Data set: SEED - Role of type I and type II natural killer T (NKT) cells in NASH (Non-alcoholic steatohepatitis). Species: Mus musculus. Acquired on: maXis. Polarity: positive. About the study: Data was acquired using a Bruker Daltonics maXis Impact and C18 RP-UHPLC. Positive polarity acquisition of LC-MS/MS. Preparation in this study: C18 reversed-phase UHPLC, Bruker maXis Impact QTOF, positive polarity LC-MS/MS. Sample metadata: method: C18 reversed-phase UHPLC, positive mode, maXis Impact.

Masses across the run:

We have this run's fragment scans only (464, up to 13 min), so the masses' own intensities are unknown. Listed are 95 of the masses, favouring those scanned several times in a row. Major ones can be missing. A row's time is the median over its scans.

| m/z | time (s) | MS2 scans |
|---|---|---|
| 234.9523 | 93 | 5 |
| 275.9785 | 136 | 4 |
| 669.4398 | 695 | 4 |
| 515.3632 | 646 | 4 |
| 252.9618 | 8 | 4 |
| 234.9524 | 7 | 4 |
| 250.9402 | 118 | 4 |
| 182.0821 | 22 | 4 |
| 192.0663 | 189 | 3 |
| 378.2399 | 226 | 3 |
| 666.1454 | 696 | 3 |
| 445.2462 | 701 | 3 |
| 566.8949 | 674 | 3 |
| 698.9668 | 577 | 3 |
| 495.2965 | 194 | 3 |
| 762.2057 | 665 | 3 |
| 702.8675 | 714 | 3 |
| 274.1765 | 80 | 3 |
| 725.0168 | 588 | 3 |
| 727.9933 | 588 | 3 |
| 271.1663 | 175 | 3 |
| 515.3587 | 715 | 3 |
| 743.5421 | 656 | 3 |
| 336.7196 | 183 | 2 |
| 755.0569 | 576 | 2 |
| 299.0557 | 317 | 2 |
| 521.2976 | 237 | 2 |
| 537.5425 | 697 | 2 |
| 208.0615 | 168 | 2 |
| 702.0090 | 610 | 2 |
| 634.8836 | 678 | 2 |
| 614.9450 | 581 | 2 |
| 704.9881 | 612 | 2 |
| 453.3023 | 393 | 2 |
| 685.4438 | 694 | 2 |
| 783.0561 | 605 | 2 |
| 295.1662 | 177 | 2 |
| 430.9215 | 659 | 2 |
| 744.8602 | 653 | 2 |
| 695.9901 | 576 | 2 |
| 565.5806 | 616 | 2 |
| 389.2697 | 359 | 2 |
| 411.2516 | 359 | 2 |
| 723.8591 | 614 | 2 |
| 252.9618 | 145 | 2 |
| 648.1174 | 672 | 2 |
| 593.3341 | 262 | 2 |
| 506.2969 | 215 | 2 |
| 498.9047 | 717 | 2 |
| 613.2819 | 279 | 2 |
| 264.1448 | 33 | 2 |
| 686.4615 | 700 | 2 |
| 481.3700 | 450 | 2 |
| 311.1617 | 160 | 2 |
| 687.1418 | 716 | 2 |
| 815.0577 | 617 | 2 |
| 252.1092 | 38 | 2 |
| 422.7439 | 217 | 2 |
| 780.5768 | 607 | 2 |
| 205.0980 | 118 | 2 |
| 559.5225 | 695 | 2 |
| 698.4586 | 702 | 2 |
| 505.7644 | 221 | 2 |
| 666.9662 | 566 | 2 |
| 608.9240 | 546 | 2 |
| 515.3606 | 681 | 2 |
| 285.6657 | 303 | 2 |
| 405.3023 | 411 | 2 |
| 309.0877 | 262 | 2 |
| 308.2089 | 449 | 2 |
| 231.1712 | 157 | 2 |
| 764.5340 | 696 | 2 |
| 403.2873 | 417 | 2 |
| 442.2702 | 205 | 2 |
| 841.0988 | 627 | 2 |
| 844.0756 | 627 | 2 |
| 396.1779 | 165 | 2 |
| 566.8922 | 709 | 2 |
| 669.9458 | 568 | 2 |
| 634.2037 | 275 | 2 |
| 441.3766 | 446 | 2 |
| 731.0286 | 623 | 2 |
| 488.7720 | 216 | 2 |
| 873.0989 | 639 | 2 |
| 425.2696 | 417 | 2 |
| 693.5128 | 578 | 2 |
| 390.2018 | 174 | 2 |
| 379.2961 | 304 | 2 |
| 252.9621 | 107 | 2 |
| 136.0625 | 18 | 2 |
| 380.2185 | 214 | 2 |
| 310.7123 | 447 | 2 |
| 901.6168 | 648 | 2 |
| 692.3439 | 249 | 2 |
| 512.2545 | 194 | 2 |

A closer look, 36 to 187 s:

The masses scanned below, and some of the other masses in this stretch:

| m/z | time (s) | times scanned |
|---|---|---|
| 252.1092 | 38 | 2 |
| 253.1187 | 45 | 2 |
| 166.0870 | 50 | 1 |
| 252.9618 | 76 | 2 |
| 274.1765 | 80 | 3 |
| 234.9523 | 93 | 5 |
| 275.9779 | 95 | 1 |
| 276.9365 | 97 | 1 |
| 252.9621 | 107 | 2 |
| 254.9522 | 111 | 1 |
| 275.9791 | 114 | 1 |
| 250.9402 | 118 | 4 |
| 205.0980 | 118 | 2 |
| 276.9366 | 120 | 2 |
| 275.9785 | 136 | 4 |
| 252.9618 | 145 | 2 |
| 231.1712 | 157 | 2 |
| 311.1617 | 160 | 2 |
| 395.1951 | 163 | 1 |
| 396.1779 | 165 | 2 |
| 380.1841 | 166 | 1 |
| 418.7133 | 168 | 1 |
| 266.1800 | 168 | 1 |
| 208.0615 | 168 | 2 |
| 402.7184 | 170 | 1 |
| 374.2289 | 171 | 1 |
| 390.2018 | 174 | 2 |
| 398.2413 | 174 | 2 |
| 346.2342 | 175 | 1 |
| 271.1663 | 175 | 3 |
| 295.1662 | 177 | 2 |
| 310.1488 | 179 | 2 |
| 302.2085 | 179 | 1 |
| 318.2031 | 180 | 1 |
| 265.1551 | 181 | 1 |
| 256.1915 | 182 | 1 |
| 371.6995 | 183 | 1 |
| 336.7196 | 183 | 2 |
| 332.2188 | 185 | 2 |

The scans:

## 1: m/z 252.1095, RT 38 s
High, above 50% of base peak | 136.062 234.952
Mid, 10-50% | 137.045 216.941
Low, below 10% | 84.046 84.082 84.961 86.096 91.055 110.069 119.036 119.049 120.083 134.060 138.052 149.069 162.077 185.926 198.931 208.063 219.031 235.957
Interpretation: Tentatively Deoxyadenosine, Nc1ncnc2c1ncn2C1CC(O)C(CO)O1 (C10H13N5O3, [M+H]+). Confidence 0.61.
Peak assignments:
137.045 C5H5N4O+ (C5H9NO2 lost)
136.062 C5H6N5+ (C5H8O3 lost)
119.036 C5H3N4+ (C5H11NO3 lost)
Ranked candidates for C10H13N5O3 [M+H]+:
Deoxyadenosine, Nc1ncnc2c1ncn2C1CC(O)C(CO)O1 61%
cordycepin, Nc1ncnc2c1ncn2C1OC(CO)CC1O 5%
5'-deoxyadenosine, CC1OC(n2cnc3c(N)ncnc32)C(O)C1O 4%
something else 30%

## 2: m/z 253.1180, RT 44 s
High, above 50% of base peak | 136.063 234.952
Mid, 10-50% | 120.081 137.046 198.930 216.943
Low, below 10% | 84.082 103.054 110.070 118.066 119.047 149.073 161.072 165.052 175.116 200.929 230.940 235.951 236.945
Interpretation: Ion formula C12H17N2O4+; adduct and structure open. A better scan would help confirm this. Some main peaks are unassigned, so the spectrum may be mixed.

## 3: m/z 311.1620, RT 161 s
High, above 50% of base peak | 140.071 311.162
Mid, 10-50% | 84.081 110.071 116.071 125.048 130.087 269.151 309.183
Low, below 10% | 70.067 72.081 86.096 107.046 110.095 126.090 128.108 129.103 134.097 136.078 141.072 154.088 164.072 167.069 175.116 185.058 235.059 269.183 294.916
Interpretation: Ion C15H23N2O5+, likely [M+H]+ of C15H22N2O5; structure open. Confidence 0.84. Likely class: Carboxylic acids and derivatives.
Peak assignments:
311.162 precursor
269.151 C13H21N2O4+ (C2H2O lost)
164.072 C9H10NO2+ (C6H13NO3 lost)
154.088 C8H12NO2+ (C7H11NO3 lost)
140.071 C7H10NO2+ (C8H13NO3 lost)
134.097 C9H12N+ (C6H11NO5 lost)
130.087 C6H12NO2+ (C9H11NO3 lost)
129.103 C6H13N2O+ (C9H10O4 lost)
128.108 C7H14NO+ (C8H9NO4 lost)
125.048 C6H7NO2+•
116.071 C5H10NO2+ (C10H13NO3 lost)
107.046 C2H7N2O3+
84.081 C5H10N+
72.081 C4H10N+

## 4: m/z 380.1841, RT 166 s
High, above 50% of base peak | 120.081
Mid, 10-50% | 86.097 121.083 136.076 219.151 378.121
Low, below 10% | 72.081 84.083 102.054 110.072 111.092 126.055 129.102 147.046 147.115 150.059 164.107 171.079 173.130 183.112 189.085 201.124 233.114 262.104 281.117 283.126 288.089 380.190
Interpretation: Ion C18H26N3O6+, likely [M+H]+ of C18H25N3O6; structure open. Confidence 0.80.
Peak assignments:
219.151 C13H19N2O+ (C5H7NO5 lost)
136.076 C8H10NO+
129.102 C6H13N2O+
126.055 C6H8NO2+
120.081 C8H10N+
111.092 C6H11N2+
110.072 C5H8N3+
102.054 C4H8NO2+
86.097 C5H12N+
72.081 C4H10N+
Ranked candidates for C18H25N3O6 [M+H]+:
Val-Phe-Asp, CC(C)C(N)C(=O)NC(Cc1ccccc1)C(=O)NC(CC(=O)O)C(=O)O 20%
something else 80%

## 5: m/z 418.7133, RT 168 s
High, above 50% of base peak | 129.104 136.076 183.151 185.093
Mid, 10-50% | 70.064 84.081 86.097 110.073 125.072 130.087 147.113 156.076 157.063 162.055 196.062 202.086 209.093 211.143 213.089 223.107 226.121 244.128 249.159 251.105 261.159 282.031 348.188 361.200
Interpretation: By mass alone: 147.113 C6H15N2O2+, 130.087 C6H12NO2+, 129.104 C6H13N2O+, 125.072 C6H9N2O+, 86.097 C5H12N+, 84.081 C5H10N+, 70.064 C4H8N+. Often a marker: 86.097 (leucine or isoleucine immonium), 84.081 (lysine or pipecolate immonium), 70.064 (proline immonium); isomers are possible.

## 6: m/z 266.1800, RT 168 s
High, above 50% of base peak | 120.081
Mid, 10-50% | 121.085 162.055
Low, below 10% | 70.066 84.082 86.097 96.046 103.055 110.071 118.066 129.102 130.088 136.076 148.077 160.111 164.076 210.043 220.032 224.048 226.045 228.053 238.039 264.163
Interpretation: By mass alone: 86.097 C5H12N+.

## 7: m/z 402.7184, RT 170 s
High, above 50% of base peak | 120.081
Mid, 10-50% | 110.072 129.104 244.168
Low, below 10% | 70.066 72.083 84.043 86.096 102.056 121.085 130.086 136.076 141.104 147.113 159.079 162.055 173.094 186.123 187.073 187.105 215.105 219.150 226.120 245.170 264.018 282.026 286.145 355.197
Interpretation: By mass alone: 147.113 C6H15N2O2+, 120.081 C8H10N+, 86.096 C5H12N+, 70.066 C4H8N+. Often a marker: 120.081 (phenylalanine immonium); isomers are possible.

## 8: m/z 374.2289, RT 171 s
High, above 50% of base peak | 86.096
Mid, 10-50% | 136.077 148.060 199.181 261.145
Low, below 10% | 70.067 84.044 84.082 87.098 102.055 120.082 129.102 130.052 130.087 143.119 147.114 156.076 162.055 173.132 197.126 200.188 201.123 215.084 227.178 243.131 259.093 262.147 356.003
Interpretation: [M+H]+ of C17H31N3O6; a weak lead is Leu-Ile-Glu, CCC(C)C(NC(=O)C(N)CC(C)C)C(=O)NC(CCC(=O)O)C(=O)O or something close to it. Confidence 0.51.
Peak assignments:
261.145 C11H21N2O5+ (C6H11NO lost)
227.178 C12H23N2O2+ (C5H9NO4 lost)
199.181 C11H23N2O+ (C6H9NO5 lost)
162.055 C9H8NO2+
148.060 C5H10NO4+
147.114 C6H15N2O2+
143.119 C7H15N2O+
136.077 C8H10NO+
130.087 C6H12NO2+
129.102 C6H13N2O+
102.055 C4H8NO2+
86.096 C5H12N+
84.082 C5H10N+

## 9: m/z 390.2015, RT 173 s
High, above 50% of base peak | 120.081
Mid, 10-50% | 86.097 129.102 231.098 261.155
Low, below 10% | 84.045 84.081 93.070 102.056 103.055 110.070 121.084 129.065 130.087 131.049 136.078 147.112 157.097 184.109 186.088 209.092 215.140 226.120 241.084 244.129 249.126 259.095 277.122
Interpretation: By mass alone: 120.081 C8H10N+, 102.056 C4H8NO2+, 86.097 C5H12N+, 84.081 C5H10N+. Often a marker: 120.081 (phenylalanine immonium); isomers are possible.

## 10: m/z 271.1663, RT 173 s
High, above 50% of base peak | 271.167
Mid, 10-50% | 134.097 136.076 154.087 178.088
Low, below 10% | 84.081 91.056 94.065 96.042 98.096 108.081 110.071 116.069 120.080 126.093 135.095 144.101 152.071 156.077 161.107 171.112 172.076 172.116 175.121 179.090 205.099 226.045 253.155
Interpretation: Ion formula probably C13H23N2O4+. Confidence 0.69.
Peak assignments:
271.167 precursor
253.155 C13H21N2O3+ (H2O lost)
205.099 C11H13N2O2+
178.088 C10H12NO2+
172.076 C11H10NO+
154.087 C8H12NO2+ (C5H11NO2 lost)
152.071 C8H10NO2+ (C5H13NO2 lost)
136.076 C8H10NO+ (C5H13NO3 lost)
134.097 C9H12N+ (C4H11NO4 lost)
120.080 C8H10N+ (C5H13NO4 lost)
108.081 C7H10N+ (C6H13NO4 lost)
98.096 C6H12N+ (C7H11NO4 lost)
94.065 C6H8N+ (C7H15NO4 lost)
84.081 C5H10N+ (C8H13NO4 lost)

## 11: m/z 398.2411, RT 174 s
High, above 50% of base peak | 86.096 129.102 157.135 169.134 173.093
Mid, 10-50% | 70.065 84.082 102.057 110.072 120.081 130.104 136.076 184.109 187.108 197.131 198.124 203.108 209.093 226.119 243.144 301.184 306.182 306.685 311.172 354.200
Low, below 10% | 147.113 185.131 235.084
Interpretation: By mass alone: 173.093 C7H13N2O3+, 157.135 C8H17N2O+, 147.113 C6H15N2O2+, 120.081 C8H10N+, 86.096 C5H12N+, 84.082 C5H10N+, 70.065 C4H8N+. Often a marker: 120.081 (phenylalanine immonium), 86.096 (leucine or isoleucine immonium), 70.065 (proline immonium); isomers are possible. Tentative formulas, best first: C18H32N5O5+, score 0.08.

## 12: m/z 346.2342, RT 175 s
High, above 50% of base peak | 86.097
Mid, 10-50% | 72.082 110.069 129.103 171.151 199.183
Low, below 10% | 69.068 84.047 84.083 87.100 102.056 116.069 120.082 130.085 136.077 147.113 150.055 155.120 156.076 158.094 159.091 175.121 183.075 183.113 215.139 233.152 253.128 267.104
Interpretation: Ion formula probably C16H32N3O5+. Another ion of the same compound would help confirm this. Confidence 0.64.
Peak assignments:
233.152 C10H21N2O4+ (C6H11NO lost)
215.139 C10H19N2O3+ (C6H13NO2 lost)
183.113 C9H15N2O2+ (C7H17NO3 lost)
158.094 C6H12N3O2+ (C10H20O3 lost)
150.055 C8H8NO2+
147.113 C6H15N2O2+ (C10H17NO3 lost)
129.103 C6H13N2O+
120.082 C8H10N+
102.056 C4H8NO2+
86.097 C5H12N+
72.082 C4H10N+

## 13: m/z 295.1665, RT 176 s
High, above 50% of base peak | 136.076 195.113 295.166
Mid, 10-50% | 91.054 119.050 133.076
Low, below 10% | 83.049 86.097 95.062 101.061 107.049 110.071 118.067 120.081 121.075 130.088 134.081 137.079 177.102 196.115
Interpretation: Ion C15H23N2O4+, likely [M+H]+ of C15H22N2O4; structure open. Confidence 0.96. Likely class: Carboxylic acids and derivatives.
Peak assignments:
295.166 precursor
195.113 C10H15N2O2+ (C5H8O2 lost)
177.102 C10H13N2O+ (C5H10O3 lost)
136.076 C8H10NO+ (C7H13NO3 lost)
133.076 C8H9N2+ (C7H14O4 lost)
120.081 C8H10N+ (C7H13NO4 lost)
119.050 C8H7O+ (C7H16N2O3 lost)
101.061 C5H9O2+ (C10H14N2O2 lost)
91.054 C7H7+
86.097 C5H12N+
Ranked candidates for C15H22N2O4 [M+H]+:
H-Tyr-Ile-OH, CCC(C)C(NC(=O)C(N)Cc1ccc(O)cc1)C(=O)O 15%
H-Tyr-Leu-OH, CC(C)CC(NC(=O)C(N)Cc1ccc(O)cc1)C(=O)O 9%
something else 76%

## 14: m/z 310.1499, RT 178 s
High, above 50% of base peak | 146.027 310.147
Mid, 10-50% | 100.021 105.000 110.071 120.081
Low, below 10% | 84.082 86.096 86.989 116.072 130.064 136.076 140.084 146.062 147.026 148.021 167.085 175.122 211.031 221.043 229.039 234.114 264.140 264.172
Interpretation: Ion formula probably C16H24NO3S+. A better scan would help confirm this. Confidence 0.70.
Peak assignments:
310.147 precursor
147.026 C9H7S+ (C7H17NO3 lost)
146.027 C5H8NO2S+ (C11H16O lost)
136.076 C8H10NO+ (C8H14O2S lost)
120.081 C8H10N+ (C8H14O3S lost)
105.000 C3H5O2S+
100.021 C4H6NS+
86.096 C5H12N+
84.082 C5H10N+
Ranked candidates for C16H23NO3S [M+H]+:
CCC(C)(C)c1ccc(OCC2NC(C(=O)O)CS2)cc1 21%
Cc1ccc(C(C)(C)C)c(OCC2NC(C(=O)O)CS2)c1 4%
something else 75%

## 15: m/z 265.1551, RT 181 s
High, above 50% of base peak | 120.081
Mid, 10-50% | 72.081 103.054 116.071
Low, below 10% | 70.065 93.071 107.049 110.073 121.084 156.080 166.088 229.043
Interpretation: Ion C14H21N2O3+, likely [M+H]+ of C14H20N2O3; structure open. Confidence 0.95. Likely class: Carboxylic acids and derivatives.
Peak assignments:
120.081 C8H10N+ (C6H11NO3 lost)
116.071 C5H10NO2+ (C9H11NO lost)
103.054 C8H7+ (C6H14N2O3 lost)
72.081 C4H10N+ (C10H11NO3 lost)
70.065 C4H8N+ (C10H13NO3 lost)
Ranked candidates for C14H20N2O3 [M+H]+:
Valylphenylalanine, CC(C)C(N)C(=O)NC(Cc1ccccc1)C(=O)O 10%
something else 90%

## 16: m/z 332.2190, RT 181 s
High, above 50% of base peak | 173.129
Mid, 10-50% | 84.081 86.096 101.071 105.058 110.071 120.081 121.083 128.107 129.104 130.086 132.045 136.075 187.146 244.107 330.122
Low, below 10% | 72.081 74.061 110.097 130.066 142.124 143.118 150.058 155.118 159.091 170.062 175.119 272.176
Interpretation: Ion C15H30N3O5+, likely [M+H]+ of C15H29N3O5; structure open. Confidence 0.94.
Peak assignments:
244.107 C10H16N2O5+•
173.129 C8H17N2O2+ (C7H13NO3 lost)
155.118 C8H15N2O+ (C7H15NO4 lost)
143.118 C7H15N2O+ (C8H15NO4 lost)
142.124 C8H16NO+ (C7H14N2O4 lost)
132.045 C8H6NO+
130.086 C6H12NO2+
130.066 C9H8N+
129.104 C6H13N2O+
128.107 C7H14NO+
120.081 C8H10N+
110.097 C7H12N+
110.071 C5H8N3+
105.058 C7H7N+•
101.071 C4H9N2O+
86.096 C5H12N+
84.081 C5H10N+
74.061 C3H8NO+
72.081 C4H10N+
Ranked candidates for C15H29N3O5 [M+H]+:
Thr-Val-Ile, CCC(C)C(NC(=O)C(NC(=O)C(N)C(C)O)C(C)C)C(=O)O 19%
Thr-Val-Leu, CC(C)CC(NC(=O)C(NC(=O)C(N)C(C)O)C(C)C)C(=O)O 17%
something else 64%

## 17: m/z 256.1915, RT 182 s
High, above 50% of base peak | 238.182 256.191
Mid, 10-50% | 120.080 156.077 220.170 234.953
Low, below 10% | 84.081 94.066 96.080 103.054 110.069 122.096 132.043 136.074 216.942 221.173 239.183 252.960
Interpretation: Ion formula probably C14H26NO3+. Confidence 0.64.
Peak assignments:
256.191 precursor
238.182 C14H24NO2+ (H2O lost)
220.170 C14H22NO+ (2 H2O lost)
120.080 C8H10N+
103.054 C8H7+
94.066 C6H8N+ (C8H18O3 lost)
84.081 C5H10N+ (C9H16O3 lost)

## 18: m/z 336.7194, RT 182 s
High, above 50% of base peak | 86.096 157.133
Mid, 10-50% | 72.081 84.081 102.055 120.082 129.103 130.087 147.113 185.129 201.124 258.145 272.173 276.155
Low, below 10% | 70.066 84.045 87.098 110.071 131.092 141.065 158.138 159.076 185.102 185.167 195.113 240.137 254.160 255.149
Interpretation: By mass alone: 130.087 C6H12NO2+, 129.103 C6H13N2O+, 120.082 C8H10N+, 110.071 C5H8N3+, 102.055 C4H8NO2+, 86.096 C5H12N+, 84.081 C5H10N+, 84.045 C4H6NO+, 72.081 C4H10N+, 70.066 C4H8N+. Often a marker: 120.082 (phenylalanine immonium), 86.096 (leucine or isoleucine immonium), 84.081 (lysine or pipecolate immonium); isomers are possible.

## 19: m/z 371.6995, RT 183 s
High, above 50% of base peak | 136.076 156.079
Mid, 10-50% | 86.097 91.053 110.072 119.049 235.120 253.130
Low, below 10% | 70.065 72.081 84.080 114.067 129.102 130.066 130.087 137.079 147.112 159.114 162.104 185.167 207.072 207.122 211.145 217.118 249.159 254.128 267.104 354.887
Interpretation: By mass alone: 86.097 C5H12N+, 84.080 C5H10N+, 70.065 C4H8N+. Often a marker: 86.097 (leucine or isoleucine immonium); isomers are possible.

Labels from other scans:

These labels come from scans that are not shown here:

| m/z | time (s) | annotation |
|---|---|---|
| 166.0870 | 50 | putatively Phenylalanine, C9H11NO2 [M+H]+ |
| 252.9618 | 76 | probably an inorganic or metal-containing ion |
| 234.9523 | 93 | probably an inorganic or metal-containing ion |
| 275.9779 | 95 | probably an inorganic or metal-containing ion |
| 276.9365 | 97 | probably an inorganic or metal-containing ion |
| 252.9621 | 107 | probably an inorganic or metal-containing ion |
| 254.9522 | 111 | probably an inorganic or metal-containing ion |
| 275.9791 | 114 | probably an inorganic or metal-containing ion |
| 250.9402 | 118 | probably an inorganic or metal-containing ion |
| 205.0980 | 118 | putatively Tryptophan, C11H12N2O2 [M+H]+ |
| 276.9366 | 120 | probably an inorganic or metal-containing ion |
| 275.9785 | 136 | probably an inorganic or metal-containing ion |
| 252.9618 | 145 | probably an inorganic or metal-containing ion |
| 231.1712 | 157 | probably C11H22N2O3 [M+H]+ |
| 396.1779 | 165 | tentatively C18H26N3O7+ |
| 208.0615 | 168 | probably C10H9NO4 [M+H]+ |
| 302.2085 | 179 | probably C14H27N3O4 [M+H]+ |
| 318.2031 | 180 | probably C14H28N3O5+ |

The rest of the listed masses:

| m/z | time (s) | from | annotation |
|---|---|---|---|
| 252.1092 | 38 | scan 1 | tentatively Deoxyadenosine, C10H13N5O3 [M+H]+ |
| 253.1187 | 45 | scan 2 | probably C12H17N2O4+ (the spectrum may be mixed) |
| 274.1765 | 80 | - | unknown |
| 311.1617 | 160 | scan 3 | probably C15H22N2O5 [M+H]+ |
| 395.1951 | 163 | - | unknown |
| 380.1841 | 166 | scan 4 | probably C18H25N3O6 [M+H]+ |
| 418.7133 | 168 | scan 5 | unknown |
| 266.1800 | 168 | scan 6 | unknown |
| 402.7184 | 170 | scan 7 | unknown |
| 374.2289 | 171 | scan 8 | tentatively Leu-Ile-Glu or an isomer, C17H31N3O6 [M+H]+ |
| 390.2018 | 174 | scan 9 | unknown |
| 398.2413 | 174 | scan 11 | unknown |
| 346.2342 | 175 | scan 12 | tentatively C16H32N3O5+ |
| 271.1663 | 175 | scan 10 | tentatively C13H23N2O4+ |
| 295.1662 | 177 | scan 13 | probably C15H22N2O4 [M+H]+ |
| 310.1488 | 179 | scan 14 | tentatively C16H24NO3S+ |
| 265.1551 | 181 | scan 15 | probably C14H20N2O3 [M+H]+ |
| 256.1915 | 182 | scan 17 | tentatively C14H26NO3+ |
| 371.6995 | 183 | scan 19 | unknown |
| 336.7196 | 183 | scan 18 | unknown |
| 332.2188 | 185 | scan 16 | probably C15H29N3O5 [M+H]+ |